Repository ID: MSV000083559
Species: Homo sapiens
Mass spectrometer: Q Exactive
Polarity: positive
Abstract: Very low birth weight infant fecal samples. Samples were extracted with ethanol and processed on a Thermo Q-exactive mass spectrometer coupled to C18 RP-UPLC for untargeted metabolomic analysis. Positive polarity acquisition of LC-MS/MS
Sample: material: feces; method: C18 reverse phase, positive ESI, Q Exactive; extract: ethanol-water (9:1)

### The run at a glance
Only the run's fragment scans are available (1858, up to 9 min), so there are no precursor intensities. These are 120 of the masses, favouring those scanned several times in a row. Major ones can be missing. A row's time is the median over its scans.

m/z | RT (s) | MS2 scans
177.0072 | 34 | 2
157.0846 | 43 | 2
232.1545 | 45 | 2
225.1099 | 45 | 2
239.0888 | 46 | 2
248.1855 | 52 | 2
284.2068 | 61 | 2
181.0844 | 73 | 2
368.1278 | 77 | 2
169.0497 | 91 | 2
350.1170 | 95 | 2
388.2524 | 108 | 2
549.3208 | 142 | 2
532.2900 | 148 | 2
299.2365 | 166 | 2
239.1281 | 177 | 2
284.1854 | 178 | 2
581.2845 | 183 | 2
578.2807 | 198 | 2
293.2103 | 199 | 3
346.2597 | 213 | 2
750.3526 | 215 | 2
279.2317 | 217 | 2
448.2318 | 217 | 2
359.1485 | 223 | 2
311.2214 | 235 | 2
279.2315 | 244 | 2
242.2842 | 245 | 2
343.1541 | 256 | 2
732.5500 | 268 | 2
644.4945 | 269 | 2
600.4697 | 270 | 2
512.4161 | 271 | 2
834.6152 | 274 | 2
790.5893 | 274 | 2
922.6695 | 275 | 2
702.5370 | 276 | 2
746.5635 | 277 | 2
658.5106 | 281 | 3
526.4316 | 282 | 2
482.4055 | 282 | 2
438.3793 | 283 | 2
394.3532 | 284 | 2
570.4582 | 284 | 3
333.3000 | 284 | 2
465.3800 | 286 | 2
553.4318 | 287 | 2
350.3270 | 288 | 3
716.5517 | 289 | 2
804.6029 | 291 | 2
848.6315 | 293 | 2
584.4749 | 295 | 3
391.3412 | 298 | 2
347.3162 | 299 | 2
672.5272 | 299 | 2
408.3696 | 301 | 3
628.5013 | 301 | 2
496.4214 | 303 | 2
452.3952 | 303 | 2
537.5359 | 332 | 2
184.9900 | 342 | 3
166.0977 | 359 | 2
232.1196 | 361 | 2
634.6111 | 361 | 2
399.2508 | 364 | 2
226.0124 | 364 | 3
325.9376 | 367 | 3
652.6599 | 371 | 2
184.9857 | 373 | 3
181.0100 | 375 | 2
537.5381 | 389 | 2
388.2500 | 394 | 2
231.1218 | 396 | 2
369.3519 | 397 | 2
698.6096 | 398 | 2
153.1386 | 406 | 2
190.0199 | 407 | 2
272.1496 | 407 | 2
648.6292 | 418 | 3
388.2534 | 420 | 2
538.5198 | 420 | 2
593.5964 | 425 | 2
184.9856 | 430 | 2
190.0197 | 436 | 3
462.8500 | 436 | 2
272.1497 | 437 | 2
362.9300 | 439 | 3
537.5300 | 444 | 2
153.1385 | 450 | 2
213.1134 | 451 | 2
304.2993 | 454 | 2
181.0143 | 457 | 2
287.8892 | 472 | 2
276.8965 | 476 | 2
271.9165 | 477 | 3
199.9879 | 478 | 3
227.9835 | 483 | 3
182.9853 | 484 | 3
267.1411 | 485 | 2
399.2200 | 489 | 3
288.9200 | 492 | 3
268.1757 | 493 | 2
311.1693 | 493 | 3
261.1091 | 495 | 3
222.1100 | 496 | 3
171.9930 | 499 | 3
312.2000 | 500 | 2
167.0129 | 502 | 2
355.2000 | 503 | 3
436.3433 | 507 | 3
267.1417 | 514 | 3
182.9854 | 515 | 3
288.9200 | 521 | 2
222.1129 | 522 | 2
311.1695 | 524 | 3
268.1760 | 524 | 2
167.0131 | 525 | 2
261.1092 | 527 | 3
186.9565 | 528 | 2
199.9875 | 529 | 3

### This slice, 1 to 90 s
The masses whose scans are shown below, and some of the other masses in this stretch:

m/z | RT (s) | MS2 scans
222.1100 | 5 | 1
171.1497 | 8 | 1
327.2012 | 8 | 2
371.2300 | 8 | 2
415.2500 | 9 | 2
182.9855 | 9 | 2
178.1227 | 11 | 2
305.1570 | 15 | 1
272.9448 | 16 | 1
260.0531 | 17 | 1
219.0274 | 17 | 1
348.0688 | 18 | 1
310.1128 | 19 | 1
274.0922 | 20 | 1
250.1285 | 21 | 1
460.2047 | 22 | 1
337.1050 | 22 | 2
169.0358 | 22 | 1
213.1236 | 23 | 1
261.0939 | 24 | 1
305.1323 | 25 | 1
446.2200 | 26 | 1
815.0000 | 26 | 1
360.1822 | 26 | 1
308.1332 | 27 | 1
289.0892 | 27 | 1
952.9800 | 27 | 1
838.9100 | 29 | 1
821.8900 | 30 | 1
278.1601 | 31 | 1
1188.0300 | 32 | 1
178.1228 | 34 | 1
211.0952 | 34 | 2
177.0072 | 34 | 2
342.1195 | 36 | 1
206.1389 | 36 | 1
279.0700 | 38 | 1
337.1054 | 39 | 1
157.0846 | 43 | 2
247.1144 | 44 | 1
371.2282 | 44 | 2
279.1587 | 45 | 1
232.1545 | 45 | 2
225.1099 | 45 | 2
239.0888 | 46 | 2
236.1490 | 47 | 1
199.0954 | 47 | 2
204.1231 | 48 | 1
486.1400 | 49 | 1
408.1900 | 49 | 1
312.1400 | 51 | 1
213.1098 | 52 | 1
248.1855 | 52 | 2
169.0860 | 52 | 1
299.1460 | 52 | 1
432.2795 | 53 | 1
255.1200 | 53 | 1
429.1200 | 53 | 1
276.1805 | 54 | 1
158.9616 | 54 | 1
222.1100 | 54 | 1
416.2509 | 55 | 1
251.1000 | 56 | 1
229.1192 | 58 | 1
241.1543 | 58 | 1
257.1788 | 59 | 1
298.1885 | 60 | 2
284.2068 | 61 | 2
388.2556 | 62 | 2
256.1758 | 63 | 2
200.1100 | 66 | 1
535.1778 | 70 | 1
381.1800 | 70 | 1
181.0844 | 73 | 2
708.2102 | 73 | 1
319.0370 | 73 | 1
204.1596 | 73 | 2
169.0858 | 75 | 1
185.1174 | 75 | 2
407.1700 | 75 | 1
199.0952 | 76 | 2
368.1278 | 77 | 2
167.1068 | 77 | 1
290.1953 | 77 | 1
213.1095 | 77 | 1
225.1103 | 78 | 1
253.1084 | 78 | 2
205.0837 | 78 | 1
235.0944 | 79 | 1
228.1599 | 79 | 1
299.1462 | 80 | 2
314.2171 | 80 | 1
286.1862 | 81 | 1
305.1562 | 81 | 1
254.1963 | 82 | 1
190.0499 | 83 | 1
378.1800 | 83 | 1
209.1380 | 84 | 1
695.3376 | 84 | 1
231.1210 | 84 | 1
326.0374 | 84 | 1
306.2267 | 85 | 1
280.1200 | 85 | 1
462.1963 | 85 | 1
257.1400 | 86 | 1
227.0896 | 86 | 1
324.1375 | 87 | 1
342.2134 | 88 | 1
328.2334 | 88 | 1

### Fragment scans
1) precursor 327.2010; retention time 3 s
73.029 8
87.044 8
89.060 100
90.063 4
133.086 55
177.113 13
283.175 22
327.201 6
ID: Tentatively heptaethylene glycol, OCCOCCOCCOCCOCCOCCOCCO (C14H30O8, [M+H]+). Estimated probability 0.59. Class: Organooxygen compounds.
Peak assignments: 327.201 = precursor; 283.175 = C12H27O7+ (C2H4O lost); 177.113 = C8H17O4+ (C6H14O4 lost); 133.086 = C6H13O3+ (C8H18O5 lost); 89.060 = C4H9O2+; 87.044 = C4H7O2+; 73.029 = C3H5O2+
Chance of each structure for C14H30O8 [M+H]+: heptaethylene glycol, OCCOCCOCCOCCOCCOCCOCCO (59%); other (41%)

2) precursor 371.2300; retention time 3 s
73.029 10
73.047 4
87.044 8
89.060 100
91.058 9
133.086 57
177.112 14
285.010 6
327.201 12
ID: Tentatively Octaethylene glycol, OCCOCCOCCOCCOCCOCCOCCOCCO (C16H34O9, [M+H]+). Estimated probability 0.65.
Peak assignments: 327.201 = C14H31O8+ (C2H4O lost); 177.112 = C8H17O4+ (C8H18O5 lost); 133.086 = C6H13O3+; 89.060 = C4H9O2+; 87.044 = C4H7O2+; 73.029 = C3H5O2+
Chance of each structure for C16H34O9 [M+H]+: Octaethylene glycol, OCCOCCOCCOCCOCCOCCOCCOCCO (65%); other (35%)

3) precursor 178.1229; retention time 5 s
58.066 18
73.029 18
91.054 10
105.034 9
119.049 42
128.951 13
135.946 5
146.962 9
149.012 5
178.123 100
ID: [M]+ of C11H16NO; a weak lead is trimethyl(phenacyl)azanium, C[N+](C)(C)CC(=O)c1ccccc1 or something close to it. Estimated probability 0.52.
Peak assignments: 178.123 = precursor; 119.049 = C8H7O+ (C3H9N lost); 105.034 = C7H5O+ (C4H11N lost); 91.054 = C7H7+ (C4H9NO lost); 58.066 = C3H8N+ (C8H8O lost)
Chance of each structure for C11H16NO [M]+: trimethyl(phenacyl)azanium, C[N+](C)(C)CC(=O)c1ccccc1 (20%); other (80%)

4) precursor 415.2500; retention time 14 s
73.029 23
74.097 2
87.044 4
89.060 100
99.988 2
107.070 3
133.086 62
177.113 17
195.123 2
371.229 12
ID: Low-mass fragments fit 89.060 C4H9O2+, 73.029 C3H5O2+. Often a marker: 89.060 (polyethylene glycol unit); isomers are possible. Candidate ion formulas, none certain: C25H35O5+ 0.21; C22H39O5S+ 0.10.

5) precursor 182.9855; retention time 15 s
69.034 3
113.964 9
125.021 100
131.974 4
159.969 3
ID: Probably not a sample metabolite as such: iron adduct ion, FeC5H7N2O2+. A better scan would help confirm this. Estimated probability 0.87.

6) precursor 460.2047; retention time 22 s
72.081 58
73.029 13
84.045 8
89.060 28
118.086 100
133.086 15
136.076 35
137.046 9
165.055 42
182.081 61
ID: Low-mass fragments fit 118.086 C5H12NO2+, 89.060 C4H9O2+, 84.045 C4H6NO+, 73.029 C3H5O2+, 72.081 C4H10N+. Often a marker: 89.060 (polyethylene glycol unit); isomers are possible.

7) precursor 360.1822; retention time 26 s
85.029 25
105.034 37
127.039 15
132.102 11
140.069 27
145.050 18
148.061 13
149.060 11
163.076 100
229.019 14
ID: [M+NH4]+ of C20H22O5; a weak lead is Di(propylene glycol) dibenzoate, CC(COCC(C)OC(=O)c1ccccc1)OC(=O)c1ccccc1 or something close to it. Estimated probability 0.59. Class: Benzene and substituted derivatives. A better scan would help confirm this.
Peak assignments: 163.076 = C10H11O2+ (C10H15NO3 lost); 149.060 = C9H9O2+; 145.050 = C6H9O4+; 127.039 = C6H7O3+; 105.034 = C7H5O+; 85.029 = C4H5O2+
Chance of each structure for C20H22O5 [M+NH4]+: Di(propylene glycol) dibenzoate, CC(COCC(C)OC(=O)c1ccccc1)OC(=O)c1ccccc1 (26%); 2-(2-benzoyloxypropoxy)propyl benzoate, CC(COC(=O)c1ccccc1)OCC(C)OC(=O)c1ccccc1 (13%); 2-(1-benzoyloxypropan-2-yloxy)propyl benzoate, CC(COC(=O)c1ccccc1)OC(C)COC(=O)c1ccccc1 (7%); 3-(3-benzoyloxypropoxy)propyl benzoate, O=C(OCCCOCCCOC(=O)c1ccccc1)c1ccccc1 (4%); other (50%)

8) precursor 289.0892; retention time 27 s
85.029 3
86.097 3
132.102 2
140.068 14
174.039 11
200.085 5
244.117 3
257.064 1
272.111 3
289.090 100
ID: Losses from the precursor: CH4O to 257.064. Low-mass fragments fit 86.097 C5H12N+, 85.029 C4H5O2+. Often a marker: 86.097 (leucine or isoleucine immonium); isomers are possible.

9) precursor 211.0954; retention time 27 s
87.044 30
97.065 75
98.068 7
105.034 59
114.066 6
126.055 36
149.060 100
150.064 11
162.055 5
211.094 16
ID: Ion formula probably C11H15O4+. A better scan would help confirm this. Estimated probability 0.79.
Peak assignments: 149.060 = C9H9O2+ (C2H6O2 lost); 105.034 = C7H5O+ (C4H10O3 lost); 97.065 = C6H9O+ (C5H6O3 lost); 87.044 = C4H7O2+ (C7H8O2 lost)
Chance of each structure for C11H14O4 [M+H]+: 2-(2-Hydroxyethoxy)ethyl benzoate, O=C(OCCOCCO)c1ccccc1 (27%); other (73%)

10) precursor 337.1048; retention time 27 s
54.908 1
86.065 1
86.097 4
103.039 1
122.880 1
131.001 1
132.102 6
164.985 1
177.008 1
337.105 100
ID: Low-mass fragments fit 103.039 C4H7O3+, 86.097 C5H12N+. Often a marker: 86.097 (leucine or isoleucine immonium); isomers are possible.

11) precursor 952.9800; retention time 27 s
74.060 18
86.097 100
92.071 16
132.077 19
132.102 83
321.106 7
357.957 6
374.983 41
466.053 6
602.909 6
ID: Low-mass fragments fit 92.071 C3H10NO2+, 86.097 C5H12N+, 74.060 C3H8NO+. Often a marker: 86.097 (leucine or isoleucine immonium); isomers are possible.

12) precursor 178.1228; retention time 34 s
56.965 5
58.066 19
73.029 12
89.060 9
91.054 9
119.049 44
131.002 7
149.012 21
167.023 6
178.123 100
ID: [M]+ of C11H16NO; a weak lead is trimethyl(phenacyl)azanium, C[N+](C)(C)CC(=O)c1ccccc1 or something close to it. Estimated probability 0.51.
Peak assignments: 178.123 = precursor; 119.049 = C8H7O+ (C3H9N lost); 91.054 = C7H7+ (C4H9NO lost); 58.066 = C3H8N+ (C8H8O lost)
Chance of each structure for C11H16NO [M]+: trimethyl(phenacyl)azanium, C[N+](C)(C)CC(=O)c1ccccc1 (50%); other (50%)

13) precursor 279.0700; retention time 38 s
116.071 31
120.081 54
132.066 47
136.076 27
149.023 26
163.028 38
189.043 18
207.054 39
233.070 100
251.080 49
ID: Low-mass fragments fit 132.066 C5H10NO3+, 116.071 C5H10NO2+.

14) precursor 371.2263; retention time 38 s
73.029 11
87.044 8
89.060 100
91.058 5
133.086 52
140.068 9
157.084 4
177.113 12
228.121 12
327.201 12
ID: [M+H]+ of C16H34O9, probably Octaethylene glycol, OCCOCCOCCOCCOCCOCCOCCOCCO. Estimated probability 0.89. Class: Organooxygen compounds.
Peak assignments: 327.201 = C14H31O8+ (C2H4O lost); 177.113 = C8H17O4+ (piece *CCOCCOCCOCCO); 133.086 = C6H13O3+ (piece *CCOCCOCCO); 89.060 = C4H9O2+ (piece *CCOCCO); 87.044 = C4H7O2+; 73.029 = C3H5O2+
Chance of each structure for C16H34O9 [M+H]+: Octaethylene glycol, OCCOCCOCCOCCOCCOCCOCCOCCO (89%); other (11%)

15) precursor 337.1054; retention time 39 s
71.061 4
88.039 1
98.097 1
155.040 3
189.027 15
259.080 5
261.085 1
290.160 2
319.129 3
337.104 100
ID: Low-mass fragments fit 98.097 C6H12N+, 88.039 C3H6NO2+, 71.061 C3H7N2+.

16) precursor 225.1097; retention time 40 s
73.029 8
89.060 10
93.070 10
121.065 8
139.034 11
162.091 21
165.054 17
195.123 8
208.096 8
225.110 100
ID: C10H18NaO4+; most likely C10H18O4 as [M+Na]+. No structure assigned.

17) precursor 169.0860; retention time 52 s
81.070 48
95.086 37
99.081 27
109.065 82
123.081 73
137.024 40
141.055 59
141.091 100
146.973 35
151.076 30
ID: C9H13O3+; most likely C9H12O3 as [M+H]+. No structure assigned. Estimated probability 0.87.
Peak assignments: 151.076 = C9H11O2+ (H2O lost); 141.091 = C8H13O2+ (CO lost); 141.055 = C7H9O3+ (C2H4 lost); 123.081 = C8H11O+ (CH2O2 lost); 109.065 = C7H9O+ (C2H4O2 lost); 99.081 = C6H11O+ (C3H2O2 lost); 95.086 = C7H11+ (C2H2O3 lost); 81.070 = C6H9+ (C3H4O3 lost)
Chance of each structure for C9H12O3 [M+H]+: Epoxyoxophorone, CC1(C)CC(=O)C2OC2(C)C1=O (10%); 8-oxaspiro[4.5]decane-7,9-dione, O=C1CC2(CCCC2)CC(=O)O1 (7%); 5-(2-methylpropyl)-3H-pyran-2,6-dione, CC(C)CC1=CCC(=O)OC1=O (4%); 5-acetyl-4,6-dimethyl-3,4-dihydropyran-2-one, CC(=O)C1=C(C)OC(=O)CC1C (4%); other (75%)

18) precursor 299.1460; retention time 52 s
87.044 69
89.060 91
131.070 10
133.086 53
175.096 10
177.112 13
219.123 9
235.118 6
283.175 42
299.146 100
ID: Ion formula probably C13H24NaO6+. A better scan would help confirm this. Estimated probability 0.71.
Peak assignments: 299.146 = precursor; 235.118 = C10H19O6+ (C3H5Na lost); 219.123 = C10H19O5+ (C3H5NaO lost); 177.112 = C8H17O4+ (C5H7NaO2 lost); 175.096 = C8H15O4+ (C5H9NaO2 lost); 133.086 = C6H13O3+ (C7H11NaO3 lost); 131.070 = C6H11O3+ (C7H13NaO3 lost); 89.060 = C4H9O2+; 87.044 = C4H7O2+

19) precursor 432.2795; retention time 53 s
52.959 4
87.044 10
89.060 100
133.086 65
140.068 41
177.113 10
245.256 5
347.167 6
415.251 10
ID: [M+NH4]+ of C18H38O10, probably Nonaethylene glycol, OCCOCCOCCOCCOCCOCCOCCOCCOCCO. Estimated probability 0.85. Class: Organooxygen compounds.
Peak assignments: 177.113 = C8H17O4+ (piece *CCOCCOCCOCCO); 133.086 = C6H13O3+ (piece *CCOCCOCCO); 89.060 = C4H9O2+ (piece *CCOCCO); 87.044 = C4H7O2+
Chance of each structure for C18H38O10 [M+NH4]+: Nonaethylene glycol, OCCOCCOCCOCCOCCOCCOCCOCCOCCO (85%); other (15%)

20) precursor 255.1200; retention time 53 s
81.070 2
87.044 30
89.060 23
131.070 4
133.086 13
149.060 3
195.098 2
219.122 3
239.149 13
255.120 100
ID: C11H20NaO5+; most likely C11H20O5 as [M+Na]+. No structure assigned. A better scan would help confirm this. Estimated probability 0.75.
Peak assignments: 255.120 = precursor; 219.122 = C10H19O5+ (CHNa lost); 149.060 = C9H9O2+; 133.086 = C6H13O3+ (C5H7NaO2 lost); 131.070 = C6H11O3+ (C5H9NaO2 lost); 89.060 = C4H9O2+ (C7H11NaO3 lost); 87.044 = C4H7O2+ (C7H13NaO3 lost); 81.070 = C6H9+ (C5H11NaO5 lost)

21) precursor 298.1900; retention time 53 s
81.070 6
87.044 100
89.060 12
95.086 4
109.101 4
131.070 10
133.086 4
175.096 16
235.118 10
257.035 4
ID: Low-mass fragments fit 89.060 C4H9O2+, 87.044 C4H7O2+, 81.070 C6H9+.

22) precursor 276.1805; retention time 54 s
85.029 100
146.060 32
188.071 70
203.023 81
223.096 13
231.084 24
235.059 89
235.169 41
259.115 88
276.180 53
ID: Ion formula probably C13H26NO5+. A better scan would help confirm this.

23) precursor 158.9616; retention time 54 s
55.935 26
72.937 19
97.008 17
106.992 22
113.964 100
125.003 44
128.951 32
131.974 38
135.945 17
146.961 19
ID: Reads as salt cluster ion. Estimated probability 0.80.

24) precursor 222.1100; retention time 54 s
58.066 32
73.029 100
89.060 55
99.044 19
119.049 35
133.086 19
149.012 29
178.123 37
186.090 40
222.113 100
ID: C12H16NO3+; most likely C12H15NO3 as [M+H]+. No structure assigned. Estimated probability 0.84.
Peak assignments: 222.113 = precursor; 178.123 = C11H16NO+ (CO2 lost); 119.049 = C8H7O+ (C4H9NO2 lost); 99.044 = C5H7O2+ (C7H9NO lost); 73.029 = C3H5O2+ (C9H11NO lost); 58.066 = C3H8N+ (C9H8O3 lost)

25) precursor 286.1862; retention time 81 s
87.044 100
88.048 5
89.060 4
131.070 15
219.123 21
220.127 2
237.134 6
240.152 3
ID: C11H28NO7+; most likely C11H24O7 as [M+NH4]+. No structure assigned. Estimated probability 0.71.
Peak assignments: 237.134 = C10H21O6+; 219.123 = C10H19O5+; 131.070 = C6H11O3+; 89.060 = C4H9O2+; 87.044 = C4H7O2+
Chance of each structure for C11H24O7 [M+NH4]+: COC(O)COCCOCCOCCOCCO (15%); other (85%)

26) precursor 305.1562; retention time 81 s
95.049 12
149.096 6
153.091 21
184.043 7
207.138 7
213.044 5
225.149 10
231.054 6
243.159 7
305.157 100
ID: Composition C12H26NaO7+; not identified further. Another ion of the same compound would help confirm this.

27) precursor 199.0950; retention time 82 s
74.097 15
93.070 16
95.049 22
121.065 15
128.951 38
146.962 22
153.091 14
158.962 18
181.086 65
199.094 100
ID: Low-mass fragments fit 93.070 C7H9+.

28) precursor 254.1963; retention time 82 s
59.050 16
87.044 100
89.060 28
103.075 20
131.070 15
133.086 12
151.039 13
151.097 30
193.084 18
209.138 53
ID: C11H28NO5+; most likely C11H24O5 as [M+NH4]+. No structure assigned. Estimated probability 0.72. Class: Organooxygen compounds. A better scan would help confirm this.
Peak assignments: 209.138 = C9H21O5+ (C2H7N lost); 151.097 = C6H15O4+ (C5H13NO lost); 133.086 = C6H13O3+; 131.070 = C6H11O3+; 103.075 = C5H11O2+; 89.060 = C4H9O2+; 87.044 = C4H7O2+; 59.050 = C3H7O+
Chance of each structure for C11H24O5 [M+NH4]+: 1-[2-[2-(2-ethoxyethoxy)ethoxy]ethoxy]-2-methoxyethane, CCOCCOCCOCCOCCOC (15%); other (85%)

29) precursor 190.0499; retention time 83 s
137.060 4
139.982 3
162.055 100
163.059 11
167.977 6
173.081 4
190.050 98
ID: [M+H]+ of C10H7NO3, probably Kynurenic acid, O=C(O)c1cc(=O)c2ccccc2[nH]1. A better scan would help confirm this. Estimated probability 0.72.
Peak assignments: 190.050 = precursor; 162.055 = C9H8NO2+ (CO lost)
Chance of each structure for C10H7NO3 [M+H]+: Kynurenic acid, O=C(O)c1cc(=O)c2ccccc2[nH]1 (72%); other (28%)

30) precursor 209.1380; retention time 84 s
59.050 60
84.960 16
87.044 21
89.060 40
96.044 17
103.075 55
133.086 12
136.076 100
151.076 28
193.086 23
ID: Ion formula probably C9H21O5+. A better scan would help confirm this. Some main peaks are unassigned, so the spectrum may be mixed.

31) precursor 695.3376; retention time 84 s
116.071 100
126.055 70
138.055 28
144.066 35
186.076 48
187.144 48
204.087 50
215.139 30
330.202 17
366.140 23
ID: Ion formula probably C29H51N4O15+. Estimated probability 0.75.
Peak assignments: 366.140 = C14H24NO10+; 330.202 = C15H28N3O5+; 215.139 = C10H19N2O3+; 204.087 = C8H14NO5+; 187.144 = C9H19N2O2+; 186.076 = C8H12NO4+; 144.066 = C6H10NO3+; 138.055 = C7H8NO2+; 126.055 = C6H8NO2+; 116.071 = C5H10NO2+

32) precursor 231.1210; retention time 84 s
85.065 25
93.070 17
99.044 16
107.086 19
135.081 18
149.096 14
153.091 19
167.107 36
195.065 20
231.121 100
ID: C9H20NaO5+; most likely C9H20O5 as [M+Na]+. No structure assigned. Another ion of the same compound would help confirm this. Estimated probability 0.73.
Peak assignments: 231.121 = precursor; 153.091 = C9H13O2+; 135.081 = C9H11O+; 107.086 = C8H11+; 99.044 = C5H7O2+; 93.070 = C7H9+; 85.065 = C5H9O+

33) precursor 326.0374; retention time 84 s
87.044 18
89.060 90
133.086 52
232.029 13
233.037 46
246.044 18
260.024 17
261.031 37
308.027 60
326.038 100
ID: Composition C11H12N5O3S2+; not identified further. Estimated probability 0.91.
Peak assignments: 326.038 = precursor; 308.027 = C11H10N5O2S2+ (H2O lost); 261.031 = C10H7N5O2S+•; 260.024 = C10H6N5O2S+; 246.044 = C10H8N5OS+ (CH4O2S lost); 232.029 = C9H6N5OS+ (C2H6O2S lost); 87.044 = C4H7O2+

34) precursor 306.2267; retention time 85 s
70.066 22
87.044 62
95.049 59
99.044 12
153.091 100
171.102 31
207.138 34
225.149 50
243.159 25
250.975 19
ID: Ion formula probably C15H32NO5+. Estimated probability 0.69.
Peak assignments: 243.159 = C13H23O4+; 225.149 = C13H21O3+; 207.138 = C13H19O2+; 153.091 = C9H13O2+; 99.044 = C5H7O2+; 95.049 = C6H7O+; 87.044 = C4H7O2+

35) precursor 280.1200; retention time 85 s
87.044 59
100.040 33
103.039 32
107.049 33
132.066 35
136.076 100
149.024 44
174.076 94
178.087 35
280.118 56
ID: C14H18NO5+; most likely C14H17NO5 as [M+H]+. No structure assigned. Estimated probability 0.74.
Peak assignments: 280.118 = precursor; 178.087 = C10H12NO2+ (C4H6O3 lost); 174.076 = C7H12NO4+ (C7H6O lost); 149.024 = C8H5O3+ (C6H13NO2 lost); 136.076 = C8H10NO+ (C6H8O4 lost); 132.066 = C5H10NO3+ (C9H8O2 lost); 107.049 = C7H7O+ (C7H11NO4 lost); 103.039 = C4H7O3+ (C10H11NO2 lost); 100.040 = C4H6NO2+ (C10H12O3 lost); 87.044 = C4H7O2+ (C10H11NO3 lost)

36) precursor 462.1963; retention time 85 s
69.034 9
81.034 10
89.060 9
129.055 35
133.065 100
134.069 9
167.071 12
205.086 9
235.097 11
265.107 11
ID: C20H32NO11+; most likely C20H28O11 as [M+NH4]+. No structure assigned. Estimated probability 0.78.
Peak assignments: 265.107 = C14H17O5+ (C6H15NO6 lost); 235.097 = C13H15O4+; 205.086 = C12H13O3+; 167.071 = C9H11O3+; 133.065 = C9H9O+; 129.055 = C6H9O3+; 89.060 = C4H9O2+; 81.034 = C5H5O+; 69.034 = C4H5O+

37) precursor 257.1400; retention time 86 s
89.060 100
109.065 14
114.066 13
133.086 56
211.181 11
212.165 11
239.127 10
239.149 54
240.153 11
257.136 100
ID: Low-mass fragments fit 89.060 C4H9O2+. Often a marker: 89.060 (polyethylene glycol unit); isomers are possible.

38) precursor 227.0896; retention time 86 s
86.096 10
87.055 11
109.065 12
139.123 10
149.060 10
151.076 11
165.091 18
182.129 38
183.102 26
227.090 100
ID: Low-mass fragments fit 87.055 C3H7N2O+.

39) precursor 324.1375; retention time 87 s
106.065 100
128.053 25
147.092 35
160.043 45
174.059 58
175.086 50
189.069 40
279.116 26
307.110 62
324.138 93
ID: [M+H]+ of C15H21N3O3S, probably CC1(C)SC(CNC(=O)C(N)c2ccccc2)NC1C(=O)O. Estimated probability 0.70. Class: Carboxylic acids and derivatives.
Peak assignments: 324.138 = precursor; 307.110 = C15H19N2O3S+ (NH3 lost); 279.116 = C14H19N2O2S+ (CH3NO lost); 189.069 = C7H13N2O2S+ (piece *NCC1NC(C(=O)O)C(C)(C)S1); 175.086 = C10H11N2O+ (C5H11NO2S lost); 174.059 = C7H12NO2S+ (piece *CC1NC(C(=O)O)C(C)(C)S1); 160.043 = C6H10NO2S+ (piece *C1NC(C(=O)O)C(C)(C)S1); 147.092 = C9H11N2+ (C6H11NO3S lost); 128.053 = C6H10NS+ (C9H12N2O3 lost); 106.065 = C7H8N+ (piece *C(N)c1ccccc1)
Chance of each structure for C15H21N3O3S [M+H]+: CC1(C)SC(CNC(=O)C(N)c2ccccc2)NC1C(=O)O (70%); other (30%)

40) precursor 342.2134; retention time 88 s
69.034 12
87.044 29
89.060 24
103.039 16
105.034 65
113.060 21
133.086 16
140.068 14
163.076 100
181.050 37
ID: C14H32NO8+; most likely C14H28O8 as [M+NH4]+. No structure assigned. A better scan would help confirm this. Estimated probability 0.75.
Peak assignments: 181.050 = C9H9O4+; 163.076 = C10H11O2+; 133.086 = C6H13O3+; 113.060 = C6H9O2+; 105.034 = C7H5O+; 103.039 = C4H7O3+; 89.060 = C4H9O2+; 87.044 = C4H7O2+; 69.034 = C4H5O+

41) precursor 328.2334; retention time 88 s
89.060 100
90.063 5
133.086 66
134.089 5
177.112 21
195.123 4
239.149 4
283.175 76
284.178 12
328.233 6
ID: Tentatively CCOCCOCCOCCOCCOCCOCCO (C14H30O7, [M+NH4]+). Estimated probability 0.63. Class: Organooxygen compounds.
Peak assignments: 328.233 = precursor; 283.175 = C12H27O7+ (C2H7N lost); 195.123 = C8H19O5+ (C6H15NO2 lost); 177.112 = C8H17O4+; 133.086 = C6H13O3+; 89.060 = C4H9O2+
Chance of each structure for C14H30O7 [M+NH4]+: CCOCCOCCOCCOCCOCCOCCO (63%); other (37%)

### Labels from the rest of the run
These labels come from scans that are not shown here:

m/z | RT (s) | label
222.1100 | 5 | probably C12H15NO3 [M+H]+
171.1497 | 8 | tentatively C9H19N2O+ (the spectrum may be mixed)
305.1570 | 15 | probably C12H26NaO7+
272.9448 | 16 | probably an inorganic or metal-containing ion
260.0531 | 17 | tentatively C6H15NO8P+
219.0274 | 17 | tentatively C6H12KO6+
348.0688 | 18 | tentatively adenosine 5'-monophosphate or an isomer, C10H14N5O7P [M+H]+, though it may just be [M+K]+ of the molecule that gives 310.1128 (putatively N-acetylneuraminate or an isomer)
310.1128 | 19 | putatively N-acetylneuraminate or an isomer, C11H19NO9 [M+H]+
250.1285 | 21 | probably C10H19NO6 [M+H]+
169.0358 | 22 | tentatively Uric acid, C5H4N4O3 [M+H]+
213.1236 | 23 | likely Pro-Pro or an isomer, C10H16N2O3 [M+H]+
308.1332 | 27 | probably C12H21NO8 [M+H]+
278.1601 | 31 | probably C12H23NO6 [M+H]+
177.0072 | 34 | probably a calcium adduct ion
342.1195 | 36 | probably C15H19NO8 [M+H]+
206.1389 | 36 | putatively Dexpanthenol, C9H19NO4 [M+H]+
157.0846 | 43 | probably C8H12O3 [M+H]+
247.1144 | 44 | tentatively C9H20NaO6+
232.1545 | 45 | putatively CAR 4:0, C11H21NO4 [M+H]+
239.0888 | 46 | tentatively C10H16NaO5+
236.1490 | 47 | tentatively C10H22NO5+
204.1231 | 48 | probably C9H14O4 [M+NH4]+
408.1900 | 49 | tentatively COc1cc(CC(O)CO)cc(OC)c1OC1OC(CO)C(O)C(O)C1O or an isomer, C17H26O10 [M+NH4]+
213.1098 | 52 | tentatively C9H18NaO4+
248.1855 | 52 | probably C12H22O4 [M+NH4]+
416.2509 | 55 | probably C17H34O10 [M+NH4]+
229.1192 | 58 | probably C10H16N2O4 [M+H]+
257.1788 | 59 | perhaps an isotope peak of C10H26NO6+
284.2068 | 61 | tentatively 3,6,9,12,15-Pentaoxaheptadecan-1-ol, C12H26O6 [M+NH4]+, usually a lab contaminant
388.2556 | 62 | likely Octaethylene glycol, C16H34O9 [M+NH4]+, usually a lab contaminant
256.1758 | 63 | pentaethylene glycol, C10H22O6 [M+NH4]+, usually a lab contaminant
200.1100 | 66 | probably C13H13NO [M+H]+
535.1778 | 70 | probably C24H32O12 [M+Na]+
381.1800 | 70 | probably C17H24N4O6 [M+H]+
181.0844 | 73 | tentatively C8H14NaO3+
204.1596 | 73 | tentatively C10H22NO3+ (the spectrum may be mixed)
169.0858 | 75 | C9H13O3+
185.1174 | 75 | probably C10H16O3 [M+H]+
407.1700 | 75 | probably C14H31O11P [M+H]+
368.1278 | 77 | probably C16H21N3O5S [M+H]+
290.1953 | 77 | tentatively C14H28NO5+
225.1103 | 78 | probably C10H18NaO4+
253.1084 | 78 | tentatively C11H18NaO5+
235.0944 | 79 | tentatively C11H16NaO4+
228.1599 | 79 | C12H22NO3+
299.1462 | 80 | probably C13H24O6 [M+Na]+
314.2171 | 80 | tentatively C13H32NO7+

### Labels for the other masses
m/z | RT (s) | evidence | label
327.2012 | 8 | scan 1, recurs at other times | tentatively heptaethylene glycol, C14H30O8 [M+H]+, usually a lab contaminant (perhaps background, or a peak's tail)
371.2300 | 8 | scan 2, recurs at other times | tentatively Octaethylene glycol, C16H34O9 [M+H]+, usually a lab contaminant (perhaps background, or a peak's tail)
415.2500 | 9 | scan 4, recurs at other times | unknown (perhaps background, or a peak's tail)
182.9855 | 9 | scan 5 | probably an iron adduct ion
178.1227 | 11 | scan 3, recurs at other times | tentatively trimethyl(phenacyl)azanium or an isomer, C11H16NO [M]+ (perhaps background, or a peak's tail)
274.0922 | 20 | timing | probably [M+H-2H2O]+ of the molecule that gives 310.1128 (putatively N-acetylneuraminate or an isomer)
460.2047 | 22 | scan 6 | unknown
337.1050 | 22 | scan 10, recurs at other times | unknown (perhaps background, or a peak's tail)
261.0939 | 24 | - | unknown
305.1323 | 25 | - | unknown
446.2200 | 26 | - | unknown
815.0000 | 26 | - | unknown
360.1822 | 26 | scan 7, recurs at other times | tentatively Di(propylene glycol) dibenzoate or an isomer, C20H22O5 [M+NH4]+, usually a lab contaminant (perhaps background, or a peak's tail)
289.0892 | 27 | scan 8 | unknown
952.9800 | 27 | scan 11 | unknown
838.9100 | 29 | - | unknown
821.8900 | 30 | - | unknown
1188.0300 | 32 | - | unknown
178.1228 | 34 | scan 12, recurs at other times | tentatively trimethyl(phenacyl)azanium or an isomer, C11H16NO [M]+ (perhaps background, or a peak's tail)
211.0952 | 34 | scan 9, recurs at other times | tentatively C11H15O4+ (perhaps background, or a peak's tail)
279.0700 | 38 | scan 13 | unknown
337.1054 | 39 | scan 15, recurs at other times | unknown (perhaps background, or a peak's tail)
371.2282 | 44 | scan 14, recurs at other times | likely Octaethylene glycol, C16H34O9 [M+H]+, usually a lab contaminant (perhaps background, or a peak's tail)
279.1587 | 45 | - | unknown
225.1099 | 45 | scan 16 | probably C10H18O4 [M+Na]+
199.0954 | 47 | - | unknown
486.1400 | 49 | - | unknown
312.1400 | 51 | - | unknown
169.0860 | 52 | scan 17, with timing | probably [M+H-H2O]+ of the molecule that gives 204.1231 (C9H14O4)
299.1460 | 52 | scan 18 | tentatively C13H24NaO6+
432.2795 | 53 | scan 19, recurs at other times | likely Nonaethylene glycol, C18H38O10 [M+NH4]+, usually a lab contaminant (perhaps background, or a peak's tail)
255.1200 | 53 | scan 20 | probably C11H20O5 [M+Na]+
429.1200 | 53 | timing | probably [M+K]+ of the molecule that gives 408.1900 (tentatively COc1cc(CC(O)CO)cc(OC)c1OC1OC(CO)C(O)C(O)C1O or an isomer)
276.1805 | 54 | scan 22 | tentatively C13H26NO5+
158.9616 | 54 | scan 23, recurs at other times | probably a salt cluster ion (perhaps background, or a peak's tail)
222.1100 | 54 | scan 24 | probably C12H15NO3 [M+H]+
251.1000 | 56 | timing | probably [M+Na]+ of the molecule that gives 229.1192 (C10H16N2O4)
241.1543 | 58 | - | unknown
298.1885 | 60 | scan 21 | unknown
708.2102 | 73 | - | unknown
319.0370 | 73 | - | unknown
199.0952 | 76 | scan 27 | unknown
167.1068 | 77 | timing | probably [M+H-H2O]+ of the molecule that gives 185.1174 (C10H16O3)
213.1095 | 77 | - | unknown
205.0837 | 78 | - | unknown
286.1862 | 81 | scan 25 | probably C11H24O7 [M+NH4]+
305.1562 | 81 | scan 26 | probably C12H26NaO7+
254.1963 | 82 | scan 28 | probably C11H24O5 [M+NH4]+
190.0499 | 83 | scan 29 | likely Kynurenic acid, C10H7NO3 [M+H]+
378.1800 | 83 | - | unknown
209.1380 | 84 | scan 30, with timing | probably [M+H]+ of the molecule that gives 231.1210 (C9H20O5)
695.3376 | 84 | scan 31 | tentatively C29H51N4O15+
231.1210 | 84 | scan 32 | probably C9H20O5 [M+Na]+
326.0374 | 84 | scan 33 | C11H12N5O3S2+
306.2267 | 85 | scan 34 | tentatively C15H32NO5+
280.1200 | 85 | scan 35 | probably C14H17NO5 [M+H]+
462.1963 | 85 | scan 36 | probably C20H28O11 [M+NH4]+
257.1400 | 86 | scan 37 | unknown
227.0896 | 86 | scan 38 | unknown
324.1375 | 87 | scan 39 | likely CC1(C)SC(CNC(=O)C(N)c2ccccc2)NC1C(=O)O, C15H21N3O3S [M+H]+
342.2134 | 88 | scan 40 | probably C14H28O8 [M+NH4]+
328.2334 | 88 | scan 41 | tentatively CCOCCOCCOCCOCCOCCOCCO, C14H30O7 [M+NH4]+, usually a lab contaminant

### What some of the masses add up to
- At 19 s, 2 masses probably come from one molecule, putatively N-acetylneuraminate or an isomer (C11H19NO9): 310.1128 [M+H]+ and 274.0922 [M+H-2H2O]+.
- At 48 s, 2 masses probably come from one molecule, C9H14O4: 204.1231 [M+NH4]+ and 169.0860 [M+H-H2O]+.
- At 49 s, 2 masses probably come from one molecule, tentatively COc1cc(CC(O)CO)cc(OC)c1OC1OC(CO)C(O)C(O)C1O or an isomer (C17H26O10): 408.1900 [M+NH4]+ and 429.1200 [M+K]+.
- At 58 s, 2 masses probably come from one molecule, C10H16N2O4: 229.1192 [M+H]+ and 251.1000 [M+Na]+.
- At 75 s, 2 masses probably come from one molecule, C10H16O3: 185.1174 [M+H]+ and 167.1068 [M+H-H2O]+.
- At 84 s, 2 masses probably come from one molecule, C9H20O5: 231.1210 [M+Na]+ and 209.1380 [M+H]+.